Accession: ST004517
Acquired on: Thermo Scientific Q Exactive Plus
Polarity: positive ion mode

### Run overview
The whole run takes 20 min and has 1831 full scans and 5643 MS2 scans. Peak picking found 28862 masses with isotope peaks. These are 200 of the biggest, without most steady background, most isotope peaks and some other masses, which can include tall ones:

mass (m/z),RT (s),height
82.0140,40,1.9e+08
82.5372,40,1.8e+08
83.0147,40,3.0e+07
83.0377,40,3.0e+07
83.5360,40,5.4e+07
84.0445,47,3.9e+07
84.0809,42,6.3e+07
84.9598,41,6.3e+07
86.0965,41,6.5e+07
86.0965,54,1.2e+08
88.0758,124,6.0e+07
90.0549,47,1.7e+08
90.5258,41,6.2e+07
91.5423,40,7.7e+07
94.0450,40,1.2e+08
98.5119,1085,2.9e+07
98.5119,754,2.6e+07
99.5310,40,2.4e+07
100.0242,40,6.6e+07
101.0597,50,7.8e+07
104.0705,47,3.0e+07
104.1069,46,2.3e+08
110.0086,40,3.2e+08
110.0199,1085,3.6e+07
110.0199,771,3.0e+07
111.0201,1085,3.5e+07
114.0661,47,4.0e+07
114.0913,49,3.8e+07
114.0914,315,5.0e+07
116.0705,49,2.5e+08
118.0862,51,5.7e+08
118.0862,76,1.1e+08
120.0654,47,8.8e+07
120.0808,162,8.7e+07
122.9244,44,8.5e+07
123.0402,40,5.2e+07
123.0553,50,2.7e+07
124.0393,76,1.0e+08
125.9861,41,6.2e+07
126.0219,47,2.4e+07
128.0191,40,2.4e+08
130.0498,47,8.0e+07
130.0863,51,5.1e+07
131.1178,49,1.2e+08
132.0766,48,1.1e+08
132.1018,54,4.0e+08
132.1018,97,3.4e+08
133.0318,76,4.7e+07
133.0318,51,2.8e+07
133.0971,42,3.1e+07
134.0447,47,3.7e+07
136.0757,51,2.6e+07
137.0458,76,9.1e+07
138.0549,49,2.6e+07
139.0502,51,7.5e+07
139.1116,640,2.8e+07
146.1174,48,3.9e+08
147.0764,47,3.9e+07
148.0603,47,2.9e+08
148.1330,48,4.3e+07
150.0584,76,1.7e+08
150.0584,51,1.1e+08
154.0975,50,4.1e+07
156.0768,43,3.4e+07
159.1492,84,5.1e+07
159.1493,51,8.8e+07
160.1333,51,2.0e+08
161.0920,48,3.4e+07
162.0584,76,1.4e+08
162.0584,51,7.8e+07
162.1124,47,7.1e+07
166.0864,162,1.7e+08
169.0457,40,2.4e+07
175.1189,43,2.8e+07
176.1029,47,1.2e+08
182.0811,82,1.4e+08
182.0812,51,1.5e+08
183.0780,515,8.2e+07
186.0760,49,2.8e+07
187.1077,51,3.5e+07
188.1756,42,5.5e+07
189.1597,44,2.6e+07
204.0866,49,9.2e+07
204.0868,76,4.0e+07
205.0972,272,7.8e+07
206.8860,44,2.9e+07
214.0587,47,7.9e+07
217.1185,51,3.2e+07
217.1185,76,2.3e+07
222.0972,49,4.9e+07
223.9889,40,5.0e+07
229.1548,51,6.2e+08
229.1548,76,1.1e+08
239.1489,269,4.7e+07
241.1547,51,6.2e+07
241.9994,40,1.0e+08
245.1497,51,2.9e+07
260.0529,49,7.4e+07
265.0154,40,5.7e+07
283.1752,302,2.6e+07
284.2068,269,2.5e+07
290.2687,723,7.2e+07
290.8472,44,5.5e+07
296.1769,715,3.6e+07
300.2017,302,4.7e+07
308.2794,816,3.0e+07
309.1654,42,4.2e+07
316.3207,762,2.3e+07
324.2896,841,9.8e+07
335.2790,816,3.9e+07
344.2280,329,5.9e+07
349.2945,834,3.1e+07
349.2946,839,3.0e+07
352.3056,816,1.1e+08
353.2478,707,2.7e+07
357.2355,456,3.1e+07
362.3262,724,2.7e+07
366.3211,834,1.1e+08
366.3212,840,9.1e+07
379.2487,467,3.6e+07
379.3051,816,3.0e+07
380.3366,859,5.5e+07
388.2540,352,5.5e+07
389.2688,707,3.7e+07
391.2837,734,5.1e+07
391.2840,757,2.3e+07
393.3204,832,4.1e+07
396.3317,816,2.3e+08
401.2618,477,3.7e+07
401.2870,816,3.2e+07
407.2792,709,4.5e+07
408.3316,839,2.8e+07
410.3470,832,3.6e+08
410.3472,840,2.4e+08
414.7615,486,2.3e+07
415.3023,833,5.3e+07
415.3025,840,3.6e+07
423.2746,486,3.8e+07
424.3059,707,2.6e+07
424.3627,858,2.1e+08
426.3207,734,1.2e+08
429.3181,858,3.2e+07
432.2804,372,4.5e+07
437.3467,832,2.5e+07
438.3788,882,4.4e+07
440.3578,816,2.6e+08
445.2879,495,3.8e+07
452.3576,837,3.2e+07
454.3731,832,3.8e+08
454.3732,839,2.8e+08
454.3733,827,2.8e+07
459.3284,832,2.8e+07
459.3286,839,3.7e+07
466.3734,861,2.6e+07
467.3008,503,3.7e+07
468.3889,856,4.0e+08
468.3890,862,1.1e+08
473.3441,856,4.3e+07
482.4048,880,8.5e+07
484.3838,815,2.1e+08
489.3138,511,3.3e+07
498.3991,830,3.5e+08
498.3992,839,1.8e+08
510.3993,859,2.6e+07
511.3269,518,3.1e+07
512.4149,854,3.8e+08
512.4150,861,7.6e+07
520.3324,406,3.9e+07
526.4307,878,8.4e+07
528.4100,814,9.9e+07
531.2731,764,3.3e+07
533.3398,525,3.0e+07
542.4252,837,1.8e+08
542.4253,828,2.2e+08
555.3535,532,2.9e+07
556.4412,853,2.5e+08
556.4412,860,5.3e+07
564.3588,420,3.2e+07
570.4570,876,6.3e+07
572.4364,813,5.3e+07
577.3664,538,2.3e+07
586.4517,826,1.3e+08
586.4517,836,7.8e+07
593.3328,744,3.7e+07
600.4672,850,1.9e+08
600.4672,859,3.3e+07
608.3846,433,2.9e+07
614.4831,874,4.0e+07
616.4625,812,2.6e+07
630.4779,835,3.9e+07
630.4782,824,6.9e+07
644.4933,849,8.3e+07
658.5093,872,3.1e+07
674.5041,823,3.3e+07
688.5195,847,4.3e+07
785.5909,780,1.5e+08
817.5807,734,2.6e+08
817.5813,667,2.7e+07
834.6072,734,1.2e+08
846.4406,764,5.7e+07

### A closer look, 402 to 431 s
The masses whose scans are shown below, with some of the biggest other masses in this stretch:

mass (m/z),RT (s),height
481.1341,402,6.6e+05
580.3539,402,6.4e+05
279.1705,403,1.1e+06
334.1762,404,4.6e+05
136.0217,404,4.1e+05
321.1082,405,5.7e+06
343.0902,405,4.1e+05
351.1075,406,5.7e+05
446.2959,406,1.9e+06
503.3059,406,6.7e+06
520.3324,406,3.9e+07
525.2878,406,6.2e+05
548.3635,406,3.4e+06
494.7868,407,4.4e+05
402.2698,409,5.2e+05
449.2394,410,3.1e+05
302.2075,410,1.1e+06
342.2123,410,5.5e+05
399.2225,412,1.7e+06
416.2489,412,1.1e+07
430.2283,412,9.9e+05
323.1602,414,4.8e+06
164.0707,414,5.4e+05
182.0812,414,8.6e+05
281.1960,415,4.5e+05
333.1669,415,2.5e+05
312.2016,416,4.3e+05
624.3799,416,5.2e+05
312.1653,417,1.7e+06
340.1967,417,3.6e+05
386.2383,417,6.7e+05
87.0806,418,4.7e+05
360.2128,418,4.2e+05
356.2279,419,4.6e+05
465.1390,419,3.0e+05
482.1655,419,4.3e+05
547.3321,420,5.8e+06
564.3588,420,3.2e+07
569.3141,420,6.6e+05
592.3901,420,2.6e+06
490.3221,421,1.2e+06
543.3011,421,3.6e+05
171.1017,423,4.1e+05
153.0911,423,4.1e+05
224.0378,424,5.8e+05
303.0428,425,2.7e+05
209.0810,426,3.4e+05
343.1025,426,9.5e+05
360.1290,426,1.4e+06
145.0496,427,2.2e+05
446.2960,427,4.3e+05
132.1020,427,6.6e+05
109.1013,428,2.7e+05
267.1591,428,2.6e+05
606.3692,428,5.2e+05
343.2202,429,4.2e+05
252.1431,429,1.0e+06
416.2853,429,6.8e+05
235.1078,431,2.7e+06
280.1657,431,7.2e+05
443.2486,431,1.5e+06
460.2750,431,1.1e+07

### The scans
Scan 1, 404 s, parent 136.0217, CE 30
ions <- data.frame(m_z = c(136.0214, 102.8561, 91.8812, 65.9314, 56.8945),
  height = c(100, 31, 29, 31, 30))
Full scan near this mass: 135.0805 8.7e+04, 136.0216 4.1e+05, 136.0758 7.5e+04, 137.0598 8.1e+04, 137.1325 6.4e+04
Likely inorganic or metal-containing ion.

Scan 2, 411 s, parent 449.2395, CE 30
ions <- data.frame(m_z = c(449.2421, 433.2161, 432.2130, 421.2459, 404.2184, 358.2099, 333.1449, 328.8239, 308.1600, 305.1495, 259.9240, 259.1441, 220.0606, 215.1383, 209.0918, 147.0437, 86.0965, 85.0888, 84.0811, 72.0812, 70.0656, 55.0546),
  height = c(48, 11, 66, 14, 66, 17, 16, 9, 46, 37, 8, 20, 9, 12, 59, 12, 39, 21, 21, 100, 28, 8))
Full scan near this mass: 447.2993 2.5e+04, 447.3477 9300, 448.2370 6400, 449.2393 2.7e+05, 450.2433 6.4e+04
C22H33N4O6+; most likely C22H32N4O6 as [M+H]+. No structure assigned. Likely class: Carboxylic acids and derivatives.
Annotated peaks: m/z 55.0546 C4H7+; m/z 70.0656 C4H8N+; m/z 72.0812 C4H10N+; m/z 84.0811 C5H10N+; m/z 86.0965 C5H12N+; m/z 147.0437 C9H7O2+; m/z 209.0918 C10H13N2O3+; m/z 215.1383 C10H19N2O3+; m/z 220.0606 C11H10NO4+; m/z 259.1441 C15H19N2O2+; m/z 305.1495 C16H21N2O4+; m/z 308.1600 C15H22N3O4+; m/z 333.1449 C17H21N2O5+; m/z 358.2099 C17H30N2O6+•; m/z 404.2184 C21H30N3O5+ (CH3NO lost); m/z 421.2459 C21H33N4O5+ (CO lost); m/z 432.2130 C22H30N3O6+ (NH3 lost); m/z 449.2421 C22H33N4O6+ (precursor)

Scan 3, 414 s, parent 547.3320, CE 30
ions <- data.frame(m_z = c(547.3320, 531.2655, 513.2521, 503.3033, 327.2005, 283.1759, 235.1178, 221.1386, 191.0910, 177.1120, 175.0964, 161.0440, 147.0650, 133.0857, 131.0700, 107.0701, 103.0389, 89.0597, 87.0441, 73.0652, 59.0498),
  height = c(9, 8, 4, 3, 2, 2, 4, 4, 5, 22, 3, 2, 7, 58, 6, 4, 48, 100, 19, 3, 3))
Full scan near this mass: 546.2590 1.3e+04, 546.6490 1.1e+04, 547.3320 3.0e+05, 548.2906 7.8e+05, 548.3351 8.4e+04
Likely dodecaethylene glycol, OCCOCCOCCOCCOCCOCCOCCOCCOCCOCCOCCOCCO (C24H50O13, [M+H]+). Likely class: Organooxygen compounds.
Chance of each structure for C24H50O13 [M+H]+: dodecaethylene glycol, OCCOCCOCCOCCOCCOCCOCCOCCOCCOCCOCCOCCO, p=0.80; none of these, p=0.20
Annotated peaks: m/z 87.0441 C4H7O2+; m/z 89.0597 C4H9O2+ (*CCOCCO); m/z 103.0389 C4H7O3+; m/z 131.0700 C6H11O3+; m/z 147.0650 C6H11O4+; m/z 177.1120 C8H17O4+ (*CCOCCOCCOCCO); m/z 191.0910 C8H15O5+; m/z 221.1386 C10H21O5+ (*CCOCCOCCOCCOCCO); m/z 547.3320 C24H51O13+ (precursor)

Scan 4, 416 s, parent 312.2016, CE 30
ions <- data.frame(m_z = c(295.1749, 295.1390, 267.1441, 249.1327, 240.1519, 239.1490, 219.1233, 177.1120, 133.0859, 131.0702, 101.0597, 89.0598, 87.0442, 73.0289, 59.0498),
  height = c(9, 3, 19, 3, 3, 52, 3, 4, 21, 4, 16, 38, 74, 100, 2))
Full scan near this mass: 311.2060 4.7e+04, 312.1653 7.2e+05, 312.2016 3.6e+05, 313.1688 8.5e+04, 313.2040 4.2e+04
C13H30NO7+; most likely C13H26O7 as [M+NH4]+. No structure assigned. This scan alone may not settle the call. The spectrum may be mixed.
Chance of each structure for C13H26O7 [M+NH4]+: OCCOCCOCCOCCOCCOCC1CO1, p=0.11; O=CCCOCCOCCOCCOCCOCCO (in silico), p=0.10; CCOC(=O)CCOCCOCCOCCOCCO, p=0.08; none of these, p=0.71
Annotated peaks: m/z 73.0289 C3H5O2+; m/z 87.0442 C4H7O2+; m/z 89.0598 C4H9O2+; m/z 101.0597 C5H9O2+; m/z 239.1490 C10H23O6+ (C3H7NO lost); m/z 267.1441 C11H23O7+ (C2H7N lost); m/z 295.1749 C13H27O7+ (NH3 lost)

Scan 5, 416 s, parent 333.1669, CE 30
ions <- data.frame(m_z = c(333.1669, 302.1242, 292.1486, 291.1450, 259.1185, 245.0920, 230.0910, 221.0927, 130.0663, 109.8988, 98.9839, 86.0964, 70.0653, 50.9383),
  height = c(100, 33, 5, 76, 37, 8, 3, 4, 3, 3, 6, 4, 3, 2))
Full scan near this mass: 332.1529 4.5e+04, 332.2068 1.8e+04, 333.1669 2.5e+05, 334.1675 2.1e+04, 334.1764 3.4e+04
Neutral losses: CH5N to 302.1242. Small ions: 86.0964 C5H12N+. Formula: undetermined. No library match.

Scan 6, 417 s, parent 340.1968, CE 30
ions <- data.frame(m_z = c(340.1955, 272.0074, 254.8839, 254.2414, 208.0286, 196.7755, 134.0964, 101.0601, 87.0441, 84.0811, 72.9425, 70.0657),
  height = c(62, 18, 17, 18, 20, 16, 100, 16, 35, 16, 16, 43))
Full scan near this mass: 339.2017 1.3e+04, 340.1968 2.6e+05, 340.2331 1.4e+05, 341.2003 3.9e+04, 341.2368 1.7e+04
Ranked ion formulas (unconfirmed): C14H30NO8+, score 0.69. If C14H30NO8+: fragments: 101.0601 C5H9O2+, 87.0441 C4H7O2+. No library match.

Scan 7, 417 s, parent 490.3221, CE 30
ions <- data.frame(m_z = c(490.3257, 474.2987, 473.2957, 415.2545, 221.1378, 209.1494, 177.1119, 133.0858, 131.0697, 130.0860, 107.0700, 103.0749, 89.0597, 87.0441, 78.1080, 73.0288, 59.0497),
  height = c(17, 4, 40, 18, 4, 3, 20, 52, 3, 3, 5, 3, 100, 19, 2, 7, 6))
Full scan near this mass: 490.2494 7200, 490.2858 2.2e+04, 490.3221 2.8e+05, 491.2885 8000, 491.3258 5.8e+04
C21H48NO11+; most likely C21H44O11 as [M+NH4]+. No structure assigned. Likely class: Organooxygen compounds.
Annotated peaks: m/z 59.0497 C3H7O+; m/z 73.0288 C3H5O2+; m/z 87.0441 C4H7O2+; m/z 89.0597 C4H9O2+; m/z 107.0700 C4H11O3+; m/z 177.1119 C8H17O4+; m/z 415.2545 C18H39O10+ (C3H9NO lost); m/z 473.2957 C21H45O11+ (NH3 lost); m/z 490.3257 C21H48NO11+ (precursor)

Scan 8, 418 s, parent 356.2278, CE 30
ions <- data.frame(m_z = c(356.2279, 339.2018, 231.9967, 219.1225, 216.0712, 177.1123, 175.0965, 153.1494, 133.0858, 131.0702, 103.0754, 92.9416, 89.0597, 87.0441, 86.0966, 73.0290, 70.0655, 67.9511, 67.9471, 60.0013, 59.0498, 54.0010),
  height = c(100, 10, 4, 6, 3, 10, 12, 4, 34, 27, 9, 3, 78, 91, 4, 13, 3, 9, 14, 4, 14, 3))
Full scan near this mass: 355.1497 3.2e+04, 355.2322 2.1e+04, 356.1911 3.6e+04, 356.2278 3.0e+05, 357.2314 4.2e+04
C15H34NO8+; most likely C15H30O8 as [M+NH4]+. No structure assigned.
Chance of each structure for C15H30O8 [M+NH4]+: COCCOCCOCCOCCOCCOCCC(=O)OC, p=0.40; COCCOCCOCCOCCOCCOCCOCC=O, p=0.04; none of these, p=0.56
Annotated peaks: m/z 59.0498 C3H7O+; m/z 73.0290 C3H5O2+; m/z 87.0441 C4H7O2+; m/z 89.0597 C4H9O2+; m/z 103.0754 C5H11O2+; m/z 131.0702 C6H11O3+; m/z 175.0965 C8H15O4+; m/z 177.1123 C8H17O4+; m/z 339.2018 C15H31O8+ (NH3 lost); m/z 356.2279 C15H34NO8+ (precursor)

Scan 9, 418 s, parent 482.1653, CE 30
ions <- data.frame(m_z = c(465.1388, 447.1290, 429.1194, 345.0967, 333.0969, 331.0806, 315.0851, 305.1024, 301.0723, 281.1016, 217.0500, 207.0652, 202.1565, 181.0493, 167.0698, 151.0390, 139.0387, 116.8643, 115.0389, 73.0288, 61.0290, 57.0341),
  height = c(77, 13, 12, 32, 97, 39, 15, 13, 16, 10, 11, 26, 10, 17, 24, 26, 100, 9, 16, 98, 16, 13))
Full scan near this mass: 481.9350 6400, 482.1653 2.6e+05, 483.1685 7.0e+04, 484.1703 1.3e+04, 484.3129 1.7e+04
C22H28NO11+; most likely C22H24O11 as [M+NH4]+. No structure assigned.
Annotated peaks: m/z 57.0341 C3H5O+; m/z 61.0290 C2H5O2+; m/z 73.0288 C3H5O2+; m/z 115.0389 C5H7O3+; m/z 139.0387 C7H7O3+; m/z 151.0390 C8H7O3+; m/z 167.0698 C9H11O3+; m/z 181.0493 C9H9O4+; m/z 207.0652 C11H11O4+; m/z 217.0500 C12H9O4+; m/z 281.1016 C14H17O6+; m/z 301.0723 C19H11NO3+•; m/z 305.1024 C16H17O6+; m/z 331.0806 C17H15O7+; m/z 333.0969 C17H17O7+; m/z 345.0967 C18H17O7+; m/z 429.1194 C22H21O9+ (2 H2O + NH3 lost); m/z 447.1290 C22H23O10+ (H2O + NH3 lost); m/z 465.1388 C22H25O11+ (NH3 lost)

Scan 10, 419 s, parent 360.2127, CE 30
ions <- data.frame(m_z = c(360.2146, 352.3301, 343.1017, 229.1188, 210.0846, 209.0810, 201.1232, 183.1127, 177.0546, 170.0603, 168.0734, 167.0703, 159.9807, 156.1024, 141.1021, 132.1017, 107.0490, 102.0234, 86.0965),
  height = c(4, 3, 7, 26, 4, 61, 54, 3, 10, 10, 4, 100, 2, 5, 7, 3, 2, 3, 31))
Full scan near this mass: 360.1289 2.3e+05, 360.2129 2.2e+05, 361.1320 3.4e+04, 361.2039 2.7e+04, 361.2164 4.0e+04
C16H30N3O6+; most likely C16H29N3O6 as [M+H]+. No structure assigned. Likely class: Polypeptides. This scan alone may not settle the call. The spectrum may be mixed.
Chance of each structure for C16H29N3O6 [M+H]+: Asp-Ile-Ile, CCC(C)C(NC(=O)C(NC(=O)C(N)CC(=O)O)C(C)CC)C(=O)O, p=0.10; Asp-Leu-Ile, CCC(C)C(NC(=O)C(CC(C)C)NC(=O)C(N)CC(=O)O)C(=O)O, p=0.07; Asp-Leu-Leu, CC(C)CC(NC(=O)C(CC(C)C)NC(=O)C(N)CC(=O)O)C(=O)O, p=0.07; Asp-Ile-Leu, CCC(C)C(NC(=O)C(N)CC(=O)O)C(=O)NC(CC(C)C)C(=O)O, p=0.07; none of these, p=0.69
Annotated peaks: m/z 86.0965 C5H12N+; m/z 141.1021 C7H13N2O+; m/z 156.1024 C8H14NO2+; m/z 167.0703 C9H11O3+; m/z 170.0603 C11H8NO+; m/z 177.0546 C10H9O3+; m/z 201.1232 C9H17N2O3+; m/z 229.1188 C10H17N2O4+; m/z 360.2146 C16H30N3O6+ (precursor)

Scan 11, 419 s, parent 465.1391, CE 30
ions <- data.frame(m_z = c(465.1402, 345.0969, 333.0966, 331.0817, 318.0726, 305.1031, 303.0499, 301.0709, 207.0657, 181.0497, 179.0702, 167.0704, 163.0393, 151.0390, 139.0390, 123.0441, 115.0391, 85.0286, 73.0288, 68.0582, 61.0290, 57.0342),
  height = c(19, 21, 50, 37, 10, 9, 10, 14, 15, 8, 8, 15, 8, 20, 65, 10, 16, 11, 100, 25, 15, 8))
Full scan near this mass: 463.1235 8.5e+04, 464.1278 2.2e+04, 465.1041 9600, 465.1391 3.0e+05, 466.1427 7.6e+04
Comes out with scan 9, and the two masses fit one molecule, C22H24O11, as [M+NH4]+ there and [M+H]+ here. The ion is then C22H25O11+.
Annotated peaks: m/z 57.0342 C3H5O+; m/z 61.0290 C2H5O2+; m/z 73.0288 C3H5O2+; m/z 85.0286 C4H5O2+; m/z 115.0391 C5H7O3+; m/z 123.0441 C7H7O2+; m/z 139.0390 C7H7O3+; m/z 151.0390 C8H7O3+; m/z 163.0393 C9H7O3+; m/z 167.0704 C9H11O3+; m/z 179.0702 C10H11O3+; m/z 181.0497 C9H9O4+; m/z 207.0657 C11H11O4+; m/z 301.0709 C16H13O6+; m/z 303.0499 C15H11O7+; m/z 305.1031 C16H17O6+; m/z 331.0817 C17H15O7+; m/z 333.0966 C17H17O7+; m/z 345.0969 C18H17O7+; m/z 465.1402 C22H25O11+ (precursor)

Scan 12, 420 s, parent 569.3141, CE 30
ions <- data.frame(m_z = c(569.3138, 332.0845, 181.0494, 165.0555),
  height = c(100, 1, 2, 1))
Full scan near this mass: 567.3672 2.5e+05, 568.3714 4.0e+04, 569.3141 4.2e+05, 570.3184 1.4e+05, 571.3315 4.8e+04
Comes out with scan 3, and the two masses fit one molecule, C24H50O13, as [M+H]+ there and [M+Na]+ here. C24H50O13, seen as [M+Na]+; assigned to dodecaethylene glycol, OCCOCCOCCOCCOCCOCCOCCOCCOCCOCCOCCOCCO. Likely class: Organooxygen compounds. Another ion of the same compound would help confirm this.
Annotated peaks: m/z 165.0555 C9H9O3+; m/z 181.0494 C9H9O4+; m/z 569.3138 C24H50NaO13+ (precursor)

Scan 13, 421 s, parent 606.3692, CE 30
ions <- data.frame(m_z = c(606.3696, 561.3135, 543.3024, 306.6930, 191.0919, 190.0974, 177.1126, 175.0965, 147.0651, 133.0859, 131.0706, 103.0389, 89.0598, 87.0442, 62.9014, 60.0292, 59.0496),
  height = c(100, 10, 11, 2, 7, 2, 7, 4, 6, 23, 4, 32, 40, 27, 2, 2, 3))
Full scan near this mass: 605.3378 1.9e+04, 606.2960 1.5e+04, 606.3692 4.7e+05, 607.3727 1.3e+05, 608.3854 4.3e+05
C26H56NO14+; most likely C26H52O14 as [M+NH4]+. No structure assigned.
Chance of each structure for C26H52O14 [M+NH4]+: CCOC(=O)COCCOCCOCCOCCOCCOCCOCCOCCOCCOCCOCCO (in silico), p=0.11; COC(=O)CCOCCOCCOCCOCCOCCOCCOCCOCCOCCOCCOCCO, p=0.06; none of these, p=0.83
Annotated peaks: m/z 59.0496 C3H7O+; m/z 87.0442 C4H7O2+; m/z 89.0598 C4H9O2+; m/z 103.0389 C4H7O3+; m/z 131.0706 C6H11O3+; m/z 147.0651 C6H11O4+; m/z 175.0965 C8H15O4+; m/z 177.1126 C8H17O4+; m/z 191.0919 C8H15O5+; m/z 543.3024 C24H47O13+; m/z 561.3135 C24H49O14+ (C2H7N lost); m/z 606.3696 C26H56NO14+ (precursor)

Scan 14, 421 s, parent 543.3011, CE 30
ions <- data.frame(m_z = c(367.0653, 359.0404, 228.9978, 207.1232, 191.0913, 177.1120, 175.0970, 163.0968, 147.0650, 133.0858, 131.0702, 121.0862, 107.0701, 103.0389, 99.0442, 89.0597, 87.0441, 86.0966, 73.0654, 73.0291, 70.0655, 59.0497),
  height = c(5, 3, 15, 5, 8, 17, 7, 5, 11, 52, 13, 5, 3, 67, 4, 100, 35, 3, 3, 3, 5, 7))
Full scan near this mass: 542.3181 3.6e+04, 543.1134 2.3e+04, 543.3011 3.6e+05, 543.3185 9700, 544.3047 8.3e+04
The ion is C24H47O13+.
Chance of each structure for C24H46O13 [M+H]+: CC(C)(C)OC(=O)COCCOCCOCCOCCOCCOCCOCCOCCOCC(=O)O, p=0.14; none of these, p=0.86
Annotated peaks: m/z 59.0497 C3H7O+; m/z 87.0441 C4H7O2+; m/z 89.0597 C4H9O2+; m/z 103.0389 C4H7O3+; m/z 121.0862 C5H13O3+; m/z 131.0702 C6H11O3+; m/z 147.0650 C6H11O4+; m/z 163.0968 C7H15O4+; m/z 175.0970 C8H15O4+; m/z 177.1120 C8H17O4+; m/z 191.0913 C8H15O5+; m/z 207.1232 C9H19O5+; m/z 228.9978 C8H5O8+

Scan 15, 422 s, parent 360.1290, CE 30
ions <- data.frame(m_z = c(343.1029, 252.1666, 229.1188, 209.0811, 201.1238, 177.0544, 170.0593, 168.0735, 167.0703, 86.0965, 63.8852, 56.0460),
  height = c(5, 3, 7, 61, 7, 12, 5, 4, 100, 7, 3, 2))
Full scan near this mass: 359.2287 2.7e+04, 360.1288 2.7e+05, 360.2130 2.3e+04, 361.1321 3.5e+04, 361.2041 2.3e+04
C15H22NO9+; most likely C15H18O9 as [M+NH4]+. No structure assigned.
Chance of each structure for C15H18O9 [M+NH4]+: COc1cc(CCC(=O)OC(CC(=O)O)C(=O)O)cc(OC)c1O (in silico), p=0.21; none of these, p=0.79
Annotated peaks: m/z 167.0703 C9H11O3+; m/z 170.0593 C11H8NO+; m/z 177.0544 C10H9O3+; m/z 209.0811 C11H13O4+; m/z 343.1029 C15H19O9+ (NH3 lost)

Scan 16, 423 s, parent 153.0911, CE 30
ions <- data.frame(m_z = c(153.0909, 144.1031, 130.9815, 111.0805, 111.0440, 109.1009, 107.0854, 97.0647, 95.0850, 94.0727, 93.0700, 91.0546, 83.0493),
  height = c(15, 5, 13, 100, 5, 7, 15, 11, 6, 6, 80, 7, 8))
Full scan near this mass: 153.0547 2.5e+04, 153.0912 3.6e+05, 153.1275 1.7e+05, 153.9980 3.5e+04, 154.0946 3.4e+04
The ion is C9H13O2+.
Annotated peaks: m/z 83.0493 C5H7O+ (C4H6O lost); m/z 91.0546 C7H7+ (C2H6O2 lost); m/z 93.0700 C7H9+ (C2H4O2 lost); m/z 95.0850 C7H11+ (C2H2O2 lost); m/z 97.0647 C6H9O+ (C3H4O lost); m/z 107.0854 C8H11+ (CH2O2 lost); m/z 109.1009 C8H13+ (CO2 lost); m/z 111.0440 C6H7O2+ (C3H6 lost); m/z 111.0805 C7H11O+ (C2H2O lost); m/z 153.0909 C9H13O2+ (precursor)

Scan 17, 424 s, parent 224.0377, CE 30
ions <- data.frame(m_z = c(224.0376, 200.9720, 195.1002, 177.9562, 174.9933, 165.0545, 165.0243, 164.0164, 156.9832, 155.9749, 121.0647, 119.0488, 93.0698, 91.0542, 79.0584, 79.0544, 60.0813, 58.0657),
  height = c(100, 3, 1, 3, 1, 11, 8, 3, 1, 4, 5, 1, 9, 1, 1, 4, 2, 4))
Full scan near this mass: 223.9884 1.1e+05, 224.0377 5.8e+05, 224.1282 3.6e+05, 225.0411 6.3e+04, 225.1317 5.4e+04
Level 4: C10H9NO3S | [M+H]+.
Annotated peaks: m/z 79.0544 C6H7+; m/z 91.0542 C7H7+; m/z 93.0698 C7H9+; m/z 119.0488 C8H7O+; m/z 121.0647 C8H9O+; m/z 164.0164 C8H6NOS+ (C2H4O2 lost); m/z 165.0243 C8H7NOS+•; m/z 165.0545 C9H9O3+ (CHNS lost); m/z 224.0376 C10H10NO3S+ (precursor)

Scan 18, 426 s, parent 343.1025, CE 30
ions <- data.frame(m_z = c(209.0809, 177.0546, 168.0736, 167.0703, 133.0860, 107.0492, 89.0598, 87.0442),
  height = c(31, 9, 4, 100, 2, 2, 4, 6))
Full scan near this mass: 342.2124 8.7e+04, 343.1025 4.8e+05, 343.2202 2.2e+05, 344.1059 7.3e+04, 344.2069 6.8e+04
Appears at about the same time as scan 15, and the two masses fit one molecule, C15H18O9, as [M+NH4]+ there and [M+H]+ here. The ion is then C15H19O9+.
Chance of each structure for C15H18O9 [M+H]+: COc1cc(CCC(=O)OC(CC(=O)O)C(=O)O)cc(OC)c1O (in silico), p=0.20; none of these, p=0.80
Annotated peaks: m/z 87.0442 C4H7O2+; m/z 167.0703 C9H11O3+; m/z 177.0546 C10H9O3+; m/z 209.0809 C11H13O4+

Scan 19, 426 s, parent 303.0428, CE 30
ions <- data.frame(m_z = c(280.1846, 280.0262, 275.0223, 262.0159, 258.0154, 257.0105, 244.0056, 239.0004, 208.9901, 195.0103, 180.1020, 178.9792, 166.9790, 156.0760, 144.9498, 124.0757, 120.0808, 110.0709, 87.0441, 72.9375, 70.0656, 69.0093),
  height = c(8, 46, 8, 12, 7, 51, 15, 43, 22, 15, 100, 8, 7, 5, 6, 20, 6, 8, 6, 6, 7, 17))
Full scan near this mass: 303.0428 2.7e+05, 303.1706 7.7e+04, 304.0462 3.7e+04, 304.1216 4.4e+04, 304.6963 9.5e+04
Small ions: 87.0441 C4H7O2+, 70.0656 C4H8N+. Formula: undetermined. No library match.

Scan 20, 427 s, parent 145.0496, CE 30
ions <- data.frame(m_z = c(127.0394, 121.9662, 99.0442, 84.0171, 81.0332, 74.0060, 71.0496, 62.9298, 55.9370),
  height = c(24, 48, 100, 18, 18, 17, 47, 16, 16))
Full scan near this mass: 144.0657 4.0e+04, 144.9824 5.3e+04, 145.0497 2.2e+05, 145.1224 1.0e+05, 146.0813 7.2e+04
The ion is C6H9O4+. This scan alone may not settle the call.
Annotated peaks: m/z 71.0496 C4H7O+ (C2H2O3 lost); m/z 81.0332 C5H5O+ (CH2O2 + H2O lost); m/z 99.0442 C5H7O2+ (CH2O2 lost); m/z 127.0394 C6H7O3+ (H2O lost)

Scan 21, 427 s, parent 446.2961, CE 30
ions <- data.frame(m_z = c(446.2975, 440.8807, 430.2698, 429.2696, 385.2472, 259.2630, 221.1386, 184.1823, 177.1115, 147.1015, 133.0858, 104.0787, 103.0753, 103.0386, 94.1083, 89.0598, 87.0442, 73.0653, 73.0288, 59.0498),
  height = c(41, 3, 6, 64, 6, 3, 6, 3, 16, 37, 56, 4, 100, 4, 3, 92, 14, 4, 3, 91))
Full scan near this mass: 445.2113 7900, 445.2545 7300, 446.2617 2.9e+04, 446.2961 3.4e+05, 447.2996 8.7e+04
Likely nonaethylene glycol monomethyl ether, COCCOCCOCCOCCOCCOCCOCCOCCOCCO (C19H40O10, [M+NH4]+). Likely class: Organooxygen compounds.
Chance of each structure for C19H40O10 [M+NH4]+: nonaethylene glycol monomethyl ether, COCCOCCOCCOCCOCCOCCOCCOCCOCCO, p=0.74; none of these, p=0.26
Annotated peaks: m/z 59.0498 C3H7O+; m/z 73.0653 C4H9O+; m/z 87.0442 C4H7O2+; m/z 89.0598 C4H9O2+; m/z 103.0753 C5H11O2+ (*CCOCCOC); m/z 147.1015 C7H15O3+ (*CCOCCOCCOC); m/z 177.1115 C8H17O4+; m/z 221.1386 C10H21O5+; m/z 429.2696 C19H41O10+ (NH3 lost); m/z 446.2975 C19H44NO10+ (precursor)

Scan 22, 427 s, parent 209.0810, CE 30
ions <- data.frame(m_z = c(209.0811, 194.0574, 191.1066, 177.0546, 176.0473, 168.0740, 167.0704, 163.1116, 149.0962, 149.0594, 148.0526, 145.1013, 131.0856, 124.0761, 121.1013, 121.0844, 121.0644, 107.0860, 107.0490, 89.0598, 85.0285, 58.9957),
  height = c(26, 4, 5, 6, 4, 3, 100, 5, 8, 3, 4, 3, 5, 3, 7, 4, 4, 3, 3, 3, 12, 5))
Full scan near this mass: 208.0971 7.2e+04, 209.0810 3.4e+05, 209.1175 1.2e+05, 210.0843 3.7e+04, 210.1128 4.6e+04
Appears at about the same time as scan 15, which has this ion among its fragments, so it may be a piece formed before the scan. Without that clue: The ion is C11H13O4+.
Annotated peaks: m/z 85.0285 C4H5O2+; m/z 121.0644 C8H9O+ (C3H4O3 lost); m/z 121.1013 C9H13+ (C2O4 lost); m/z 131.0856 C10H11+ (CH2O4 lost); m/z 167.0704 C9H11O3+ (C2H2O lost); m/z 177.0546 C10H9O3+ (CH4O lost); m/z 209.0811 C11H13O4+ (precursor)

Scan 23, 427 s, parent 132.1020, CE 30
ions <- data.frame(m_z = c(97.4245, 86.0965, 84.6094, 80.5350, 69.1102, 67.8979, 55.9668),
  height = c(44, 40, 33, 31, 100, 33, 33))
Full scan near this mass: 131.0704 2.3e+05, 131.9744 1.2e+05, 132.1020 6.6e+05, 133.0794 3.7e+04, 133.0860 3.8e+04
C6H14NO2+; most likely C6H13NO2 as [M+H]+. No structure assigned. Much of the strong signal is not assigned to this ion.

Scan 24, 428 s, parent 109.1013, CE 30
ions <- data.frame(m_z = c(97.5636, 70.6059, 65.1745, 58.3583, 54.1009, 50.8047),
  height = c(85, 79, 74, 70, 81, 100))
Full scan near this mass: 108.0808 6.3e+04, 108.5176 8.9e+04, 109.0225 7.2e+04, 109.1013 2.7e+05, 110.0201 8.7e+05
Best ion formula, uncertain: C8H13+. May be an in-source fragment. Much of the strong signal is not assigned to this ion. The spectrum may be mixed.

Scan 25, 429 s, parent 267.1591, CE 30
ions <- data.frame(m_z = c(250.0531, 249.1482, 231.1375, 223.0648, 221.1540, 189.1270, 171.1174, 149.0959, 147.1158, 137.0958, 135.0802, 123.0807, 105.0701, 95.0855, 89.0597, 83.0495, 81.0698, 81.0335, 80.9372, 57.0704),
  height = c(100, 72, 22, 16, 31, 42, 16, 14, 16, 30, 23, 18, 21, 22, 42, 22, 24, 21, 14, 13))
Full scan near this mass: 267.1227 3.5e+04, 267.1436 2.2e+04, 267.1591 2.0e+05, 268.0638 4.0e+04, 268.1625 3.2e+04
C15H23O4+; most likely C15H22O4 as [M+H]+. No structure assigned.
Annotated peaks: m/z 57.0704 C4H9+; m/z 81.0335 C5H5O+; m/z 81.0698 C6H9+; m/z 83.0495 C5H7O+; m/z 95.0855 C7H11+; m/z 105.0701 C8H9+; m/z 123.0807 C8H11O+; m/z 135.0802 C9H11O+; m/z 137.0958 C9H13O+; m/z 149.0959 C10H13O+; m/z 171.1174 C13H15+; m/z 189.1270 C13H17O+ (C2H6O3 lost); m/z 221.1540 C14H21O2+ (CH2O2 lost); m/z 231.1375 C15H19O2+ (2 H2O lost); m/z 249.1482 C15H21O3+ (H2O lost)

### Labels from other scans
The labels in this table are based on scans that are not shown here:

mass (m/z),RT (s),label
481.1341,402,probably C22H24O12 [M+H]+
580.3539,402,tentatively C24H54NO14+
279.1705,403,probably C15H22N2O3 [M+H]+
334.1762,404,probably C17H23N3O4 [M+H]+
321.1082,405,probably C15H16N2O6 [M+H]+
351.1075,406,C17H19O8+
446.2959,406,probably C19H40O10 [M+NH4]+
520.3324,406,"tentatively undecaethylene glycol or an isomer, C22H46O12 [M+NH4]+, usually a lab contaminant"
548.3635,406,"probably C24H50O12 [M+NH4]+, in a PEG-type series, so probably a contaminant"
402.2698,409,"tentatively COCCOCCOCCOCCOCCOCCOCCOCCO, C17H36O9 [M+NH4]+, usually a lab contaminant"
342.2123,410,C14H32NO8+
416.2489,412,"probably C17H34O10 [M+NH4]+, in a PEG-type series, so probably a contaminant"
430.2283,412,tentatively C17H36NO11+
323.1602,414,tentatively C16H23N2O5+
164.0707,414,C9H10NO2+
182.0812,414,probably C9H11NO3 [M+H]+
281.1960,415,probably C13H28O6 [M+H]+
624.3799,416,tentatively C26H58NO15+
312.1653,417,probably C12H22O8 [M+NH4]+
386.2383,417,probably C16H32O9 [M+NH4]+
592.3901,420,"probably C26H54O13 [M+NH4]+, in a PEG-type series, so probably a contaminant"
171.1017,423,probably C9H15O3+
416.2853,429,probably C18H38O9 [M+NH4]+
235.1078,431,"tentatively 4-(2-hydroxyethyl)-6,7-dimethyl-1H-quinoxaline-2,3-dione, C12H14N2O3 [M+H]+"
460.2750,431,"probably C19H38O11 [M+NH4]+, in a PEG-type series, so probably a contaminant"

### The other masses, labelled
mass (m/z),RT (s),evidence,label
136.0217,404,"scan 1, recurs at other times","probably an inorganic or metal-containing ion (perhaps background, or a peak's tail)"
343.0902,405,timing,probably [M+Na]+ of the molecule that gives 321.1082 (C15H16N2O6)
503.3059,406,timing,"probably [M+H]+ of the molecule that gives 520.3324 (tentatively undecaethylene glycol or an isomer), usually a lab contaminant"
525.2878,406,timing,"probably [M+Na]+ of the molecule that gives 520.3324 (tentatively undecaethylene glycol or an isomer), usually a lab contaminant"
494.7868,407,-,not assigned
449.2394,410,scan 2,probably C22H32N4O6 [M+H]+
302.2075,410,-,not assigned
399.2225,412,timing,"probably [M+H]+ of the molecule that gives 416.2489 (C17H34O10), in a PEG-type series, so probably a contaminant"
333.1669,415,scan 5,not assigned
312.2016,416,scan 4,probably C13H26O7 [M+NH4]+ (the spectrum may be mixed)
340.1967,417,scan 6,not assigned
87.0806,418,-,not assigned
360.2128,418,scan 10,probably C16H29N3O6 [M+H]+ (the spectrum may be mixed)
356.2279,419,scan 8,probably C15H30O8 [M+NH4]+
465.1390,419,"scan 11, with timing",probably [M+H]+ of the molecule that gives 482.1655 (C22H24O11)
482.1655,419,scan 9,probably C22H24O11 [M+NH4]+
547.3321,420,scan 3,"likely dodecaethylene glycol, C24H50O13 [M+H]+, usually a lab contaminant"
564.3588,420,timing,"probably [M+NH4]+ of the molecule that gives 547.3321 (likely dodecaethylene glycol), usually a lab contaminant"
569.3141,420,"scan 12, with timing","probably [M+Na]+ of the molecule that gives 547.3321 (likely dodecaethylene glycol), usually a lab contaminant"
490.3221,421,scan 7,probably C21H44O11 [M+NH4]+
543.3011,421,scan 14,C24H47O13+
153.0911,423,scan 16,C9H13O2+
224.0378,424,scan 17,probably C10H9NO3S [M+H]+
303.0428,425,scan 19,not assigned
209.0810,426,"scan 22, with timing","C11H13O4+, probably an in-source fragment of the molecule that gives 360.1290 (C15H18O9)"
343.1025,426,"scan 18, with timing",probably [M+H]+ of the molecule that gives 360.1290 (C15H18O9)
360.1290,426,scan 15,probably C15H18O9 [M+NH4]+
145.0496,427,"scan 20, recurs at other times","probably C6H9O4+ (perhaps background, or a peak's tail)"
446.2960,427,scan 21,"likely nonaethylene glycol monomethyl ether, C19H40O10 [M+NH4]+, usually a lab contaminant"
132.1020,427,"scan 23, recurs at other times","probably C6H13NO2 [M+H]+ (the spectrum may be mixed) (perhaps background, or a peak's tail)"
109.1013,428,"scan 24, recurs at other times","tentatively C8H13+ (the spectrum may be mixed) (perhaps background, or a peak's tail)"
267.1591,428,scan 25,probably C15H22O4 [M+H]+
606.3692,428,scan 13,probably C26H52O14 [M+NH4]+
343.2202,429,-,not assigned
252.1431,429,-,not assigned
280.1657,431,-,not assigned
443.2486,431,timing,"probably [M+H]+ of the molecule that gives 460.2750 (C19H38O11), in a PEG-type series, so probably a contaminant"

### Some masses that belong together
- At 405 s, 2 masses probably come from one molecule, C15H16N2O6: 321.1082 [M+H]+ and 343.0902 [M+Na]+.
- At 406 s, 3 masses probably come from one molecule, tentatively undecaethylene glycol or an isomer (C22H46O12), usually a lab contaminant: 520.3324 [M+NH4]+, 503.3059 [M+H]+ and 525.2878 [M+Na]+.
- At 412 s, 2 masses probably come from one molecule, C17H34O10, in a PEG-type series, so probably a contaminant: 416.2489 [M+NH4]+ and 399.2225 [M+H]+.
- At 419 s, 2 masses probably come from one molecule, C22H24O11: 482.1655 [M+NH4]+ and 465.1390 [M+H]+.
- At 420 s, 3 masses probably come from one molecule, likely dodecaethylene glycol (C24H50O13), usually a lab contaminant: 547.3321 [M+H]+, 569.3141 [M+Na]+ and 564.3588 [M+NH4]+.
- At 426 s, 3 masses probably come from one molecule, C15H18O9: 360.1290 [M+NH4]+, 343.1025 [M+H]+ and 209.0810 fragment.
- At 431 s, 2 masses probably come from one molecule, C19H38O11, in a PEG-type series, so probably a contaminant: 460.2750 [M+NH4]+ and 443.2486 [M+H]+.